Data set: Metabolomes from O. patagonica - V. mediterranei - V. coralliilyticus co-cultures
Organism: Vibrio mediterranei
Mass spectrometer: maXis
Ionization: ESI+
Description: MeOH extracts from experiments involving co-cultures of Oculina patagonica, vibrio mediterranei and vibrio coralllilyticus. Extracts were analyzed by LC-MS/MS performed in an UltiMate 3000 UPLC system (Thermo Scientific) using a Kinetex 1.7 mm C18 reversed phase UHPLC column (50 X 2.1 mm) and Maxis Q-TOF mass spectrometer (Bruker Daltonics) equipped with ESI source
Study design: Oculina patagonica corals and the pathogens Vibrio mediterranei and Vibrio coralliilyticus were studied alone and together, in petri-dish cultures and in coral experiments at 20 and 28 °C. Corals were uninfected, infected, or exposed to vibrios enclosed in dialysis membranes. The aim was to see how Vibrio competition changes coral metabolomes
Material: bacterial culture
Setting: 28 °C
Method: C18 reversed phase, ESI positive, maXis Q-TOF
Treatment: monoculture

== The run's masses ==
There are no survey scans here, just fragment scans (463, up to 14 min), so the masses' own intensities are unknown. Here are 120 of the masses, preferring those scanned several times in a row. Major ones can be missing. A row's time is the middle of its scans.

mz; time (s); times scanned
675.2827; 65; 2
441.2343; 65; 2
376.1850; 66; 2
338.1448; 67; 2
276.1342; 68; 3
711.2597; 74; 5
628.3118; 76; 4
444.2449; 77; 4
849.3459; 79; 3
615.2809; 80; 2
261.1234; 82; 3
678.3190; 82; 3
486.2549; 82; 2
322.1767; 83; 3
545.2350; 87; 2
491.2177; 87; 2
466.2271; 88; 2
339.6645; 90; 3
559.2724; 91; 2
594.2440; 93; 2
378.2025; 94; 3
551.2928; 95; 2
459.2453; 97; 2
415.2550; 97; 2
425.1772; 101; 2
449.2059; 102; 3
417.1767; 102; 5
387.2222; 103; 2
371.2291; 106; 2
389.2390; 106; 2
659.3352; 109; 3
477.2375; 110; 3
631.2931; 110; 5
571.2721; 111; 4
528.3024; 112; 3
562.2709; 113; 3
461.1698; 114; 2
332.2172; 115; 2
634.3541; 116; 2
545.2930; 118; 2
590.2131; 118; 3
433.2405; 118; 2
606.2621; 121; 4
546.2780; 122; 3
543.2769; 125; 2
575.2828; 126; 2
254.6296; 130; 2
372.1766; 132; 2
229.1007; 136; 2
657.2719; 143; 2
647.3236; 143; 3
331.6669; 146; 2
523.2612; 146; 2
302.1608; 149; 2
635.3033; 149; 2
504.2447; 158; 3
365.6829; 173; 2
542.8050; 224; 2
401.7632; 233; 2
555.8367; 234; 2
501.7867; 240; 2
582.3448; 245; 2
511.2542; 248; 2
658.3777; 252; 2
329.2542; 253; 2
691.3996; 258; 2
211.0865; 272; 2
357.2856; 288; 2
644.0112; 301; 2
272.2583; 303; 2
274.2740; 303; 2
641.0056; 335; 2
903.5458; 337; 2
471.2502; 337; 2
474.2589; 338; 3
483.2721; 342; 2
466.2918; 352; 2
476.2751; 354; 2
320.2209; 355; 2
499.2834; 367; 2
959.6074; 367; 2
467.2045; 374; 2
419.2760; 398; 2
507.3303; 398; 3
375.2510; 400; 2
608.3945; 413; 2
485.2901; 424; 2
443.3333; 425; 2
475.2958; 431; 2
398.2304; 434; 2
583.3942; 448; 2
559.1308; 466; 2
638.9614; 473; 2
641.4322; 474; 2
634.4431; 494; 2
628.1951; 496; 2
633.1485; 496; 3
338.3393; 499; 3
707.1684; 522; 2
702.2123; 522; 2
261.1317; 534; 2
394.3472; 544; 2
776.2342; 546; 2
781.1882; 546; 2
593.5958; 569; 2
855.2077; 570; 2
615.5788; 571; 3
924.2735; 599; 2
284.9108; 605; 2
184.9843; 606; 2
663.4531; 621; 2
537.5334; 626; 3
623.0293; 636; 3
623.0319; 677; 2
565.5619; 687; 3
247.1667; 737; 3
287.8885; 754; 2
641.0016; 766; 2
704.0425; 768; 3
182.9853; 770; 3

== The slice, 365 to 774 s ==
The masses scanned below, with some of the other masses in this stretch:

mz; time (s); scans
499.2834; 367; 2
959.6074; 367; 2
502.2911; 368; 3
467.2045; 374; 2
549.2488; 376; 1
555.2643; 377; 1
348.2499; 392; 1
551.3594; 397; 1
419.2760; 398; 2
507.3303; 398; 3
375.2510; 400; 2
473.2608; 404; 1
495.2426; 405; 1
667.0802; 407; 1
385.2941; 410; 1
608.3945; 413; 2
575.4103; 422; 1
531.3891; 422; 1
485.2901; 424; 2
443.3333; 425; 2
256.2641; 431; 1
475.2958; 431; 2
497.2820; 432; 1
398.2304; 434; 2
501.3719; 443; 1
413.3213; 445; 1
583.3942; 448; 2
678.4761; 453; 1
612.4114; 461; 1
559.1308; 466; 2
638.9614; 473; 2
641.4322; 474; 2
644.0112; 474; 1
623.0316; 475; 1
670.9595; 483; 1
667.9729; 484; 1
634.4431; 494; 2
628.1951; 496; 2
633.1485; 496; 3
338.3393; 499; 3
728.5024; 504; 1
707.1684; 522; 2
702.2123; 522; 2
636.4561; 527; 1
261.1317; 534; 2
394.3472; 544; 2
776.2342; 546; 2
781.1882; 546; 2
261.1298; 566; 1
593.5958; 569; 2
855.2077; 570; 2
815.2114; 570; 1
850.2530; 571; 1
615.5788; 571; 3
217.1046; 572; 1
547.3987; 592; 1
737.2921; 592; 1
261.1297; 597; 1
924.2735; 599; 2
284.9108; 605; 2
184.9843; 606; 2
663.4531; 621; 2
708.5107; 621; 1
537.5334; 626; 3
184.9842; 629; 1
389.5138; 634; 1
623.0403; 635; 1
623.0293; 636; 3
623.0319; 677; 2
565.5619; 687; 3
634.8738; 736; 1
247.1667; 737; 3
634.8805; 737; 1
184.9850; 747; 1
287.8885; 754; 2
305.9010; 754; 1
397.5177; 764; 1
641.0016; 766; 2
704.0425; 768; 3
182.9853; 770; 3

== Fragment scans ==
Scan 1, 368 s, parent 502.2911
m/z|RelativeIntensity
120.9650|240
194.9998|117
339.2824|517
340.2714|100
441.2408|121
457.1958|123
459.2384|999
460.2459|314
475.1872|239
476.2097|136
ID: Tentatively the lipid LPE 18:1 (C23H46NO7P, [M+Na]+). A better scan would help confirm this.
Assigned peaks:
m/z 441.2408 C21H39NaO6P+ loss of C2H7NO
m/z 460.2459 C20H40NNaO7P+ loss of C3H6

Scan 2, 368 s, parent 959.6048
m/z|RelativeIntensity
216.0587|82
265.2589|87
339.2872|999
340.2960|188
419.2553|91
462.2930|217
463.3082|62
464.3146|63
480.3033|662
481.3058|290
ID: Elutes with scan 1, and the two masses fit one molecule, C23H46NO7P, as [M+Na]+ there and [2M+H]+ here. That would make the ion C46H93N2O14P2+.
Assigned peaks:
m/z 339.2872 C21H39O3+

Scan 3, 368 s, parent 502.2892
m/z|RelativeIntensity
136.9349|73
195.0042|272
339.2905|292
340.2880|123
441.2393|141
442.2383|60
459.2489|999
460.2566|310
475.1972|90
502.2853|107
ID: C23H46NNaO7P+; most likely C23H46NO7P as [M+Na]+. No structure assigned. Likely class: Glycerophospholipids.
Assigned peaks:
m/z 339.2905 C21H39O3+ loss of C2H7NNaO4P
m/z 441.2393 C21H39NaO6P+ loss of C2H7NO
m/z 459.2489 C21H41NaO7P+ loss of C2H5N
m/z 502.2853 precursor

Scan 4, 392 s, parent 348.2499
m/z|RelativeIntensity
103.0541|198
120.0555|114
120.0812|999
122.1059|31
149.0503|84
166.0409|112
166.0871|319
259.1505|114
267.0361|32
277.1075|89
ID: Composition C21H34NO3+; not identified further. Likely class: Carboxylic acids and derivatives.
Assigned peaks:
m/z 103.0541 C8H7+
m/z 120.0812 C8H10N+
m/z 166.0871 C9H12NO2+ loss of C12H22O

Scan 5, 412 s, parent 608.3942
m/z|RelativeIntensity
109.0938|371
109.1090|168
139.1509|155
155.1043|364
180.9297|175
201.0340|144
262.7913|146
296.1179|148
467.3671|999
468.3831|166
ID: Tentatively the lipid PE 25:1;O (C30H58NO9P, [M+H]+). Much of the strong signal is not assigned to this ion.

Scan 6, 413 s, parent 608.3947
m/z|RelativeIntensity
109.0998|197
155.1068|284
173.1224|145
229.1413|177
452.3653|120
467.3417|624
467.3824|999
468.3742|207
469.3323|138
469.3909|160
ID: Tentative composition C30H59NO9P+. A better scan would help confirm this.

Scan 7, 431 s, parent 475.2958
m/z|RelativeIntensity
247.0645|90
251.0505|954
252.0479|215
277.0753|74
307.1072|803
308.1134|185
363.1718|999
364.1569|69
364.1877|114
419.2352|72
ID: C28H44O4P+; most likely C28H43O4P as [M+H]+. No structure assigned. Likely class: Organic phosphoric acids and derivatives.
Assigned peaks:
m/z 307.1072 C16H20O4P+ loss of C12H24
m/z 363.1718 C20H28O4P+ loss of C8H16
m/z 419.2352 C24H36O4P+ loss of C4H8

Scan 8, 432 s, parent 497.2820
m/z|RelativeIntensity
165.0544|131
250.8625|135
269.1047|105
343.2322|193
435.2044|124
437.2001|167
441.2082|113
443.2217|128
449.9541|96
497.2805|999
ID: Composition C28H43NaO4P+; not identified further. Another ion of the same compound would help confirm this.

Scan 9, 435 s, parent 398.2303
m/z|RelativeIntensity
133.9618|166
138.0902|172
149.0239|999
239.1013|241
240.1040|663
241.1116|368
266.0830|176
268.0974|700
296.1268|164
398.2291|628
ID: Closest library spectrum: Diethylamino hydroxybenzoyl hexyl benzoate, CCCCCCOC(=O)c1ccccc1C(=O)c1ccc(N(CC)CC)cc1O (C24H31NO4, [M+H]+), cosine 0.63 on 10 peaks; too weak to name it. Formula: undetermined.

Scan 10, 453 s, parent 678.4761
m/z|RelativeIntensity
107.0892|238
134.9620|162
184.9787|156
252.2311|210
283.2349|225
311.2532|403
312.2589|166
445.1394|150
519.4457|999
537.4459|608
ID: Tentatively the lipid PS O-29:1 (C35H68NO9P, [M+H]+). A better scan would help confirm this.
Assigned peaks:
m/z 252.2311 C16H30NO+
m/z 519.4457 C33H59O4+
m/z 537.4459 C33H62O3P+ loss of C2H7NO6

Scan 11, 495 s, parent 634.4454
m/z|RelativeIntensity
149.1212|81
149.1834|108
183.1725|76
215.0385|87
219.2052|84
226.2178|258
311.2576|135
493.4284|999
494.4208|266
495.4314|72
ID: phosphatidylethanolamine; PE 28:1; C33H64NO8P; [M+H]+.
Assigned peaks:
m/z 226.2178 C14H28NO+
m/z 311.2576 C19H35O3+
m/z 493.4284 C31H57O4+ loss of C2H8NO4P
m/z 494.4208 C30H56NO4+ loss of C3H9O4P

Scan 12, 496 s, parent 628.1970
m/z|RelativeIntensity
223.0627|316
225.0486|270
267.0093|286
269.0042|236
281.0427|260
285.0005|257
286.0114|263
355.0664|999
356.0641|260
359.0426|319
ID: Reads as siloxane background ion. A better scan would help confirm this.

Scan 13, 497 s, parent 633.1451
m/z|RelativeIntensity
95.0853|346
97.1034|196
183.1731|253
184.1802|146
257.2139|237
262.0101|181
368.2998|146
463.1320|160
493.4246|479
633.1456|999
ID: Tentative composition C27H30NaO16+. Another ion of the same compound would help confirm this.

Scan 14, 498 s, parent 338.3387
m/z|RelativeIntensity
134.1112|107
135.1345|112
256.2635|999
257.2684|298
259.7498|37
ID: [M+H]+ of C22H43NO; a weak lead is N-cyclohexylhexadecanamide, CCCCCCCCCCCCCCCC(=O)NC1CCCCC1 or something close to it. Likely class: Fatty Acyls. A better scan would help confirm this.
Assigned peaks:
m/z 256.2635 C16H34NO+ loss of C6H10

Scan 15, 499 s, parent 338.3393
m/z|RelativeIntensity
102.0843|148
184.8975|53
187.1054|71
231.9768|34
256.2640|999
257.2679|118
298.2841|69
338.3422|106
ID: Likely N-cyclohexylhexadecanamide, CCCCCCCCCCCCCCCC(=O)NC1CCCCC1 or a close isomer (C22H43NO, [M+H]+). Likely class: Fatty Acyls. A better scan would help confirm this.
Assigned peaks:
m/z 256.2640 C16H34NO+ loss of C6H10
m/z 338.3422 precursor

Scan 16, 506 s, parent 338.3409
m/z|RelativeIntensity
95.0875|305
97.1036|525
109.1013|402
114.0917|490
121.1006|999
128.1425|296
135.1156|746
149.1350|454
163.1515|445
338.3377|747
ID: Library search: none. Formula: undetermined. By mass alone: 128.1425 C8H18N+, 109.1013 C8H13+.

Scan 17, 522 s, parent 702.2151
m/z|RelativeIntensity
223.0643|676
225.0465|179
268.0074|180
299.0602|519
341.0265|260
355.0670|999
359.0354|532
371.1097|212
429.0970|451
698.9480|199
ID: Reads as siloxane background ion. A better scan would help confirm this.

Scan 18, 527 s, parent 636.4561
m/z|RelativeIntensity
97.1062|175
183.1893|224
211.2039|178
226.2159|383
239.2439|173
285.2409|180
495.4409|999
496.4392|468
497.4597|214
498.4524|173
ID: Fragments are those of a phosphatidylethanolamine. Mass fits PE 28:0, C33H66NO8P, as [M+H]+.
Assigned peaks:
m/z 226.2159 C14H28NO+
m/z 285.2409 C17H33O3+
m/z 495.4409 C31H59O4+ loss of C2H8NO4P
m/z 496.4392 C30H58NO4+ loss of C3H9O4P
m/z 497.4597 C31H61O4+ loss of C2H6NO4P
m/z 498.4524 C30H60NO4+ loss of C3H7O4P

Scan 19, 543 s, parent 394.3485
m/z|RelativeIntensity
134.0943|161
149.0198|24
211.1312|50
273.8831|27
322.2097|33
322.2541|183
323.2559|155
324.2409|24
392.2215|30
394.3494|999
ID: Composition C28H44N+; not identified further. A better scan would help confirm this.

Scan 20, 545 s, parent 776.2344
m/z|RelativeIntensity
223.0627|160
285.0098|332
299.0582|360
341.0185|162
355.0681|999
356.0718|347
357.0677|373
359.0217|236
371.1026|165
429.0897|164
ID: Reads as siloxane background ion.

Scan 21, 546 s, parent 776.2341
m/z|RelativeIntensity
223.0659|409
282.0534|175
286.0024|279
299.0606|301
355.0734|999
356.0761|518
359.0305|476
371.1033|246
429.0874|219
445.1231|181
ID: Reads as siloxane background ion. A better scan would help confirm this.

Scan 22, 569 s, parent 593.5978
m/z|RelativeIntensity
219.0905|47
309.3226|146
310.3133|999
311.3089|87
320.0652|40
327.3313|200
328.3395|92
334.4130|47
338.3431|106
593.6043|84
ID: [M+H]+ of C38H76N2O2; a weak lead is CCCCCCCCCCCCCCCCCC(=O)NCCNC(=O)CCCCCCCCCCCCCCCCC or something close to it. A better scan would help confirm this.
Assigned peaks:
m/z 310.3133 C20H40NO+
m/z 338.3431 C22H44NO+
m/z 593.6043 precursor

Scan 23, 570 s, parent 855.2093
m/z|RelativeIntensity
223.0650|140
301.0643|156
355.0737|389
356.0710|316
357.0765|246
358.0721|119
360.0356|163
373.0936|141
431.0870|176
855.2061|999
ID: Tentative composition C42H40NaO18+. A better scan would help confirm this.

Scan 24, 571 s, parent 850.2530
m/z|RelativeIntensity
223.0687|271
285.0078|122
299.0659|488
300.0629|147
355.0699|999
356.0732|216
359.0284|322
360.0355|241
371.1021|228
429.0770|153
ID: Reads as siloxane background ion. A better scan would help confirm this.

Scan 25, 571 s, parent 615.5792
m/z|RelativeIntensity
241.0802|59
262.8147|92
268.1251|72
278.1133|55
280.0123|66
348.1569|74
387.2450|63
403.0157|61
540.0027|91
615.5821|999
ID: Appears at about the same time as scan 22, and together they fit one molecule, C38H76N2O2, as [M+H]+ there and [M+Na]+ here. The ion is then C38H76N2NaO2+.

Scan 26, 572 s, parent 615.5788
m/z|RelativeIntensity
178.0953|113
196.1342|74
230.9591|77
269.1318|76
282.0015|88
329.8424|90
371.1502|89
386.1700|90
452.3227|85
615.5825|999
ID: Appears at about the same time as scan 22, and the two masses fit one molecule, C38H76N2O2, as [M+H]+ there and [M+Na]+ here. That would make the ion C38H76N2NaO2+.

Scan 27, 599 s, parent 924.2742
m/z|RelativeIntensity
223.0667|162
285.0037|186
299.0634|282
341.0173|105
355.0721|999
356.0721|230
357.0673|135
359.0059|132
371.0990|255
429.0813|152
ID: Reads as siloxane background ion. A better scan would help confirm this.

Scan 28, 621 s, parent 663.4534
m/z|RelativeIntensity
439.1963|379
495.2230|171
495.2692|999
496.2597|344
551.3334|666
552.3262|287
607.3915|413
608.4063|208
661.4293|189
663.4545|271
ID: [M+H]+ of C42H63O4P; a weak lead is Tris(2,4-di-tert-butylphenyl)phosphate, CC(C)(C)c1ccc(OP(=O)(Oc2ccc(C(C)(C)C)cc2C(C)(C)C)Oc2ccc(C(C)(C)C)cc2C(C)(C)C)c(C(C)(C)C)c1 or something close to it. Much of the strong signal is not assigned to this ion.

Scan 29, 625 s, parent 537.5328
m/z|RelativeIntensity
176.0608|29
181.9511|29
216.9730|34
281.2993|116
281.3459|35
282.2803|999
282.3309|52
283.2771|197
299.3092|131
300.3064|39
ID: Tentative composition C34H69N2O2+. A better scan would help confirm this.
Chance of each structure for C34H68N2O2 [M+H]+:
0.24 N-[2-(hexadecanoylamino)ethyl]hexadecanamide, CCCCCCCCCCCCCCCC(=O)NCCNC(=O)CCCCCCCCCCCCCCC
0.04 2-hexyl-N-[2-(2-hexyldecanoylamino)ethyl]decanamide, CCCCCCCCC(CCCCCC)C(=O)NCCNC(=O)C(CCCCCC)CCCCCCCC
0.72 none of these
Assigned peaks:
m/z 282.2803 C18H36NO+
m/z 283.2771 C17H35N2O+

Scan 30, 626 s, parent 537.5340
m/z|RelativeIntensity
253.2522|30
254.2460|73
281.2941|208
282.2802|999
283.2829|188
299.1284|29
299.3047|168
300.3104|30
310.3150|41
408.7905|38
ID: Tentative composition C34H69N2O2+. A better scan would help confirm this.
Chance of each structure for C34H68N2O2 [M+H]+:
0.24 N-[2-(hexadecanoylamino)ethyl]hexadecanamide, CCCCCCCCCCCCCCCC(=O)NCCNC(=O)CCCCCCCCCCCCCCC
0.04 2-hexyl-N-[2-(2-hexyldecanoylamino)ethyl]decanamide, CCCCCCCCC(CCCCCC)C(=O)NCCNC(=O)C(CCCCCC)CCCCCCCC
0.72 none of these
Assigned peaks:
m/z 254.2460 C16H32NO+
m/z 281.2941 C18H37N2+
m/z 282.2802 C18H36NO+
m/z 299.3047 C18H39N2O+

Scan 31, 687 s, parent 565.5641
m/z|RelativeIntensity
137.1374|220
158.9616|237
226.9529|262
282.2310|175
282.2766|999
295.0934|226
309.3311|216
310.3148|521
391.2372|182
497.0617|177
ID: Tentative composition C36H73N2O2+. A better scan would help confirm this. Much of the strong signal is not assigned to this ion.

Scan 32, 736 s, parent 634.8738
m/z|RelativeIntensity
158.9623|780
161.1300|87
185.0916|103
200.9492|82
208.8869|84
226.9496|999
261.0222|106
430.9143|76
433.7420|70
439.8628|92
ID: Reads as salt cluster ion. A better scan would help confirm this.

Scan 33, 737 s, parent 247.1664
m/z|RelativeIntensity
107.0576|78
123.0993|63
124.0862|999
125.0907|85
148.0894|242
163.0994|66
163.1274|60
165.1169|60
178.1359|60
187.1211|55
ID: Tentative composition C12H19N6+. A better scan would help confirm this.
Assigned peaks:
m/z 124.0862 C6H10N3+ loss of C6H9N3

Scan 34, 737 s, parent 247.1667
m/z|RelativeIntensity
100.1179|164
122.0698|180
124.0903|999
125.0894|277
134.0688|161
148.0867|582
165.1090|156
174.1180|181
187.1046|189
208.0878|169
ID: Tentative composition C12H19N6+. A better scan would help confirm this. Much of the strong signal is not assigned to this ion.

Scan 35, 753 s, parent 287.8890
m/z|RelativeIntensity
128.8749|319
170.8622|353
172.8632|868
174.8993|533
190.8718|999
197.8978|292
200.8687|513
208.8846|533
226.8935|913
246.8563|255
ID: Reads as inorganic or metal-containing ion. A better scan would help confirm this.

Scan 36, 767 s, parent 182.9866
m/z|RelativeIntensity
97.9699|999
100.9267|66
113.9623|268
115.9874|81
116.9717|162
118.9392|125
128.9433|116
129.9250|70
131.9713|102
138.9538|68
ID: Reads as inorganic or metal-containing ion.

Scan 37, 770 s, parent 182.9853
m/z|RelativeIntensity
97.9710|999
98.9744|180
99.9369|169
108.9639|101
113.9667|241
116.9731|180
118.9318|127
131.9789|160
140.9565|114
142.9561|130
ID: Reads as inorganic or metal-containing ion. A better scan would help confirm this.

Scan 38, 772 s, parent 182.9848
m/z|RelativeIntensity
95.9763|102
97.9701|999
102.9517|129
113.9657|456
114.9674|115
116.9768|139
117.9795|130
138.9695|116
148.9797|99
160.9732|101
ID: Reads as inorganic or metal-containing ion. A better scan would help confirm this.

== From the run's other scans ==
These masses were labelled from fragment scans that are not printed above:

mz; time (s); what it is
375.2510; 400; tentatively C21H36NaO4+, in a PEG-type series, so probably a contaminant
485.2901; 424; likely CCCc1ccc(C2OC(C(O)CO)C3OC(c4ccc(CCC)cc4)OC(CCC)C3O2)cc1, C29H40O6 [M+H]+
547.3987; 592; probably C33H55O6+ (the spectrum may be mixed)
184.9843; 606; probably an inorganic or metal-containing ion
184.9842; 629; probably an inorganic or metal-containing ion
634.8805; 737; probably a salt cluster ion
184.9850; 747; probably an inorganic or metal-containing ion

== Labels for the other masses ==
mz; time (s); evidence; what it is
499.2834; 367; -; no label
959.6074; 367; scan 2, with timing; probably [2M+H]+ of the molecule that gives 502.2911 (tentatively LPE 18:1)
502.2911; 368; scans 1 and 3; tentatively LPE 18:1, C23H46NO7P [M+Na]+
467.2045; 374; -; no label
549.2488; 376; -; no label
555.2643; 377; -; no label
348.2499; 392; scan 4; C21H34NO3+
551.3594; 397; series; likely an ethoxylated polymer, one of a series with steps of C2H4O
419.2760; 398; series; likely an ethoxylated polymer, one of a series with steps of C2H4O
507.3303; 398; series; likely an ethoxylated polymer, one of a series with steps of C2H4O
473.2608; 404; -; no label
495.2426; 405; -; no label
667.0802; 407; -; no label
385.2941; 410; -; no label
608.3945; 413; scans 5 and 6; tentatively PE 25:1;O, C30H58NO9P [M+H]+ (the spectrum may be mixed)
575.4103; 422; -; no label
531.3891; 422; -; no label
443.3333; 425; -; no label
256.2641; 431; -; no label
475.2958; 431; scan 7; probably C28H43O4P [M+H]+
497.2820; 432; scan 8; probably C28H43NaO4P+
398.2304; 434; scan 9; no label
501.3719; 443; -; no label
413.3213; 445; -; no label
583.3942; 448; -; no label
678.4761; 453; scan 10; tentatively PS O-29:1, C35H68NO9P [M+H]+
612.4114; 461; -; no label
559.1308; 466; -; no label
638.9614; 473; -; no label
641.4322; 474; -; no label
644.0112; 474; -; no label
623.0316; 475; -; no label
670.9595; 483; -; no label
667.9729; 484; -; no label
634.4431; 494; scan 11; PE 28:1, C33H64NO8P [M+H]+
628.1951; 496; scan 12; probably a siloxane background ion
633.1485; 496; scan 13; tentatively C27H30NaO16+
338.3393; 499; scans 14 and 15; likely N-cyclohexylhexadecanamide or an isomer, C22H43NO [M+H]+, usually a lab contaminant
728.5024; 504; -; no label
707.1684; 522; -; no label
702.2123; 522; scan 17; probably a siloxane background ion
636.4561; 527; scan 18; PE 28:0, C33H66NO8P [M+H]+
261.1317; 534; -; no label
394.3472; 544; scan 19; probably C28H44N+
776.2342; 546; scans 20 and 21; probably a siloxane background ion
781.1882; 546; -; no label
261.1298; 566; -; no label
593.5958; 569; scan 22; tentatively CCCCCCCCCCCCCCCCCC(=O)NCCNC(=O)CCCCCCCCCCCCCCCCC or an isomer, C38H76N2O2 [M+H]+, usually a lab contaminant
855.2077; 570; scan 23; tentatively C42H40NaO18+
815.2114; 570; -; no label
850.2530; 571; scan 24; probably a siloxane background ion
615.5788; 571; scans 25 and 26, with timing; probably [M+Na]+ of the molecule that gives 593.5958 (C38H76N2O2), usually a lab contaminant
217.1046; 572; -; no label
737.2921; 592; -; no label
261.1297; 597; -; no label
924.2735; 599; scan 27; probably a siloxane background ion
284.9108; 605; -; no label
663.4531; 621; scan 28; tentatively Tris(2,4-di-tert-butylphenyl)phosphate or an isomer, C42H63O4P [M+H]+ (the spectrum may be mixed), usually a lab contaminant
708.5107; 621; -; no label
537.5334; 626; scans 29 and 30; tentatively C34H69N2O2+
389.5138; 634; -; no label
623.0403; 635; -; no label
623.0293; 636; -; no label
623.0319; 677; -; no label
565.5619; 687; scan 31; tentatively C36H73N2O2+ (the spectrum may be mixed)
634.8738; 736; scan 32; probably a salt cluster ion
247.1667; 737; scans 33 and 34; tentatively C12H19N6+
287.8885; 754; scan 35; probably an inorganic or metal-containing ion
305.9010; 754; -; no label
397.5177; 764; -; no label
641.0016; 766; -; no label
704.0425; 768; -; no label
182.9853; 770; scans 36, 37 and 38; probably an inorganic or metal-containing ion

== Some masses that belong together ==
- At 368 s, 2 masses probably come from one molecule, tentatively LPE 18:1 (C23H46NO7P): 502.2911 [M+Na]+ and 959.6074 [2M+H]+.
- At 569 s, 2 masses probably come from one molecule, tentatively CCCCCCCCCCCCCCCCCC(=O)NCCNC(=O)CCCCCCCCCCCCCCCCC or an isomer (C38H76N2O2), usually a lab contaminant: 593.5958 [M+H]+ and 615.5788 [M+Na]+.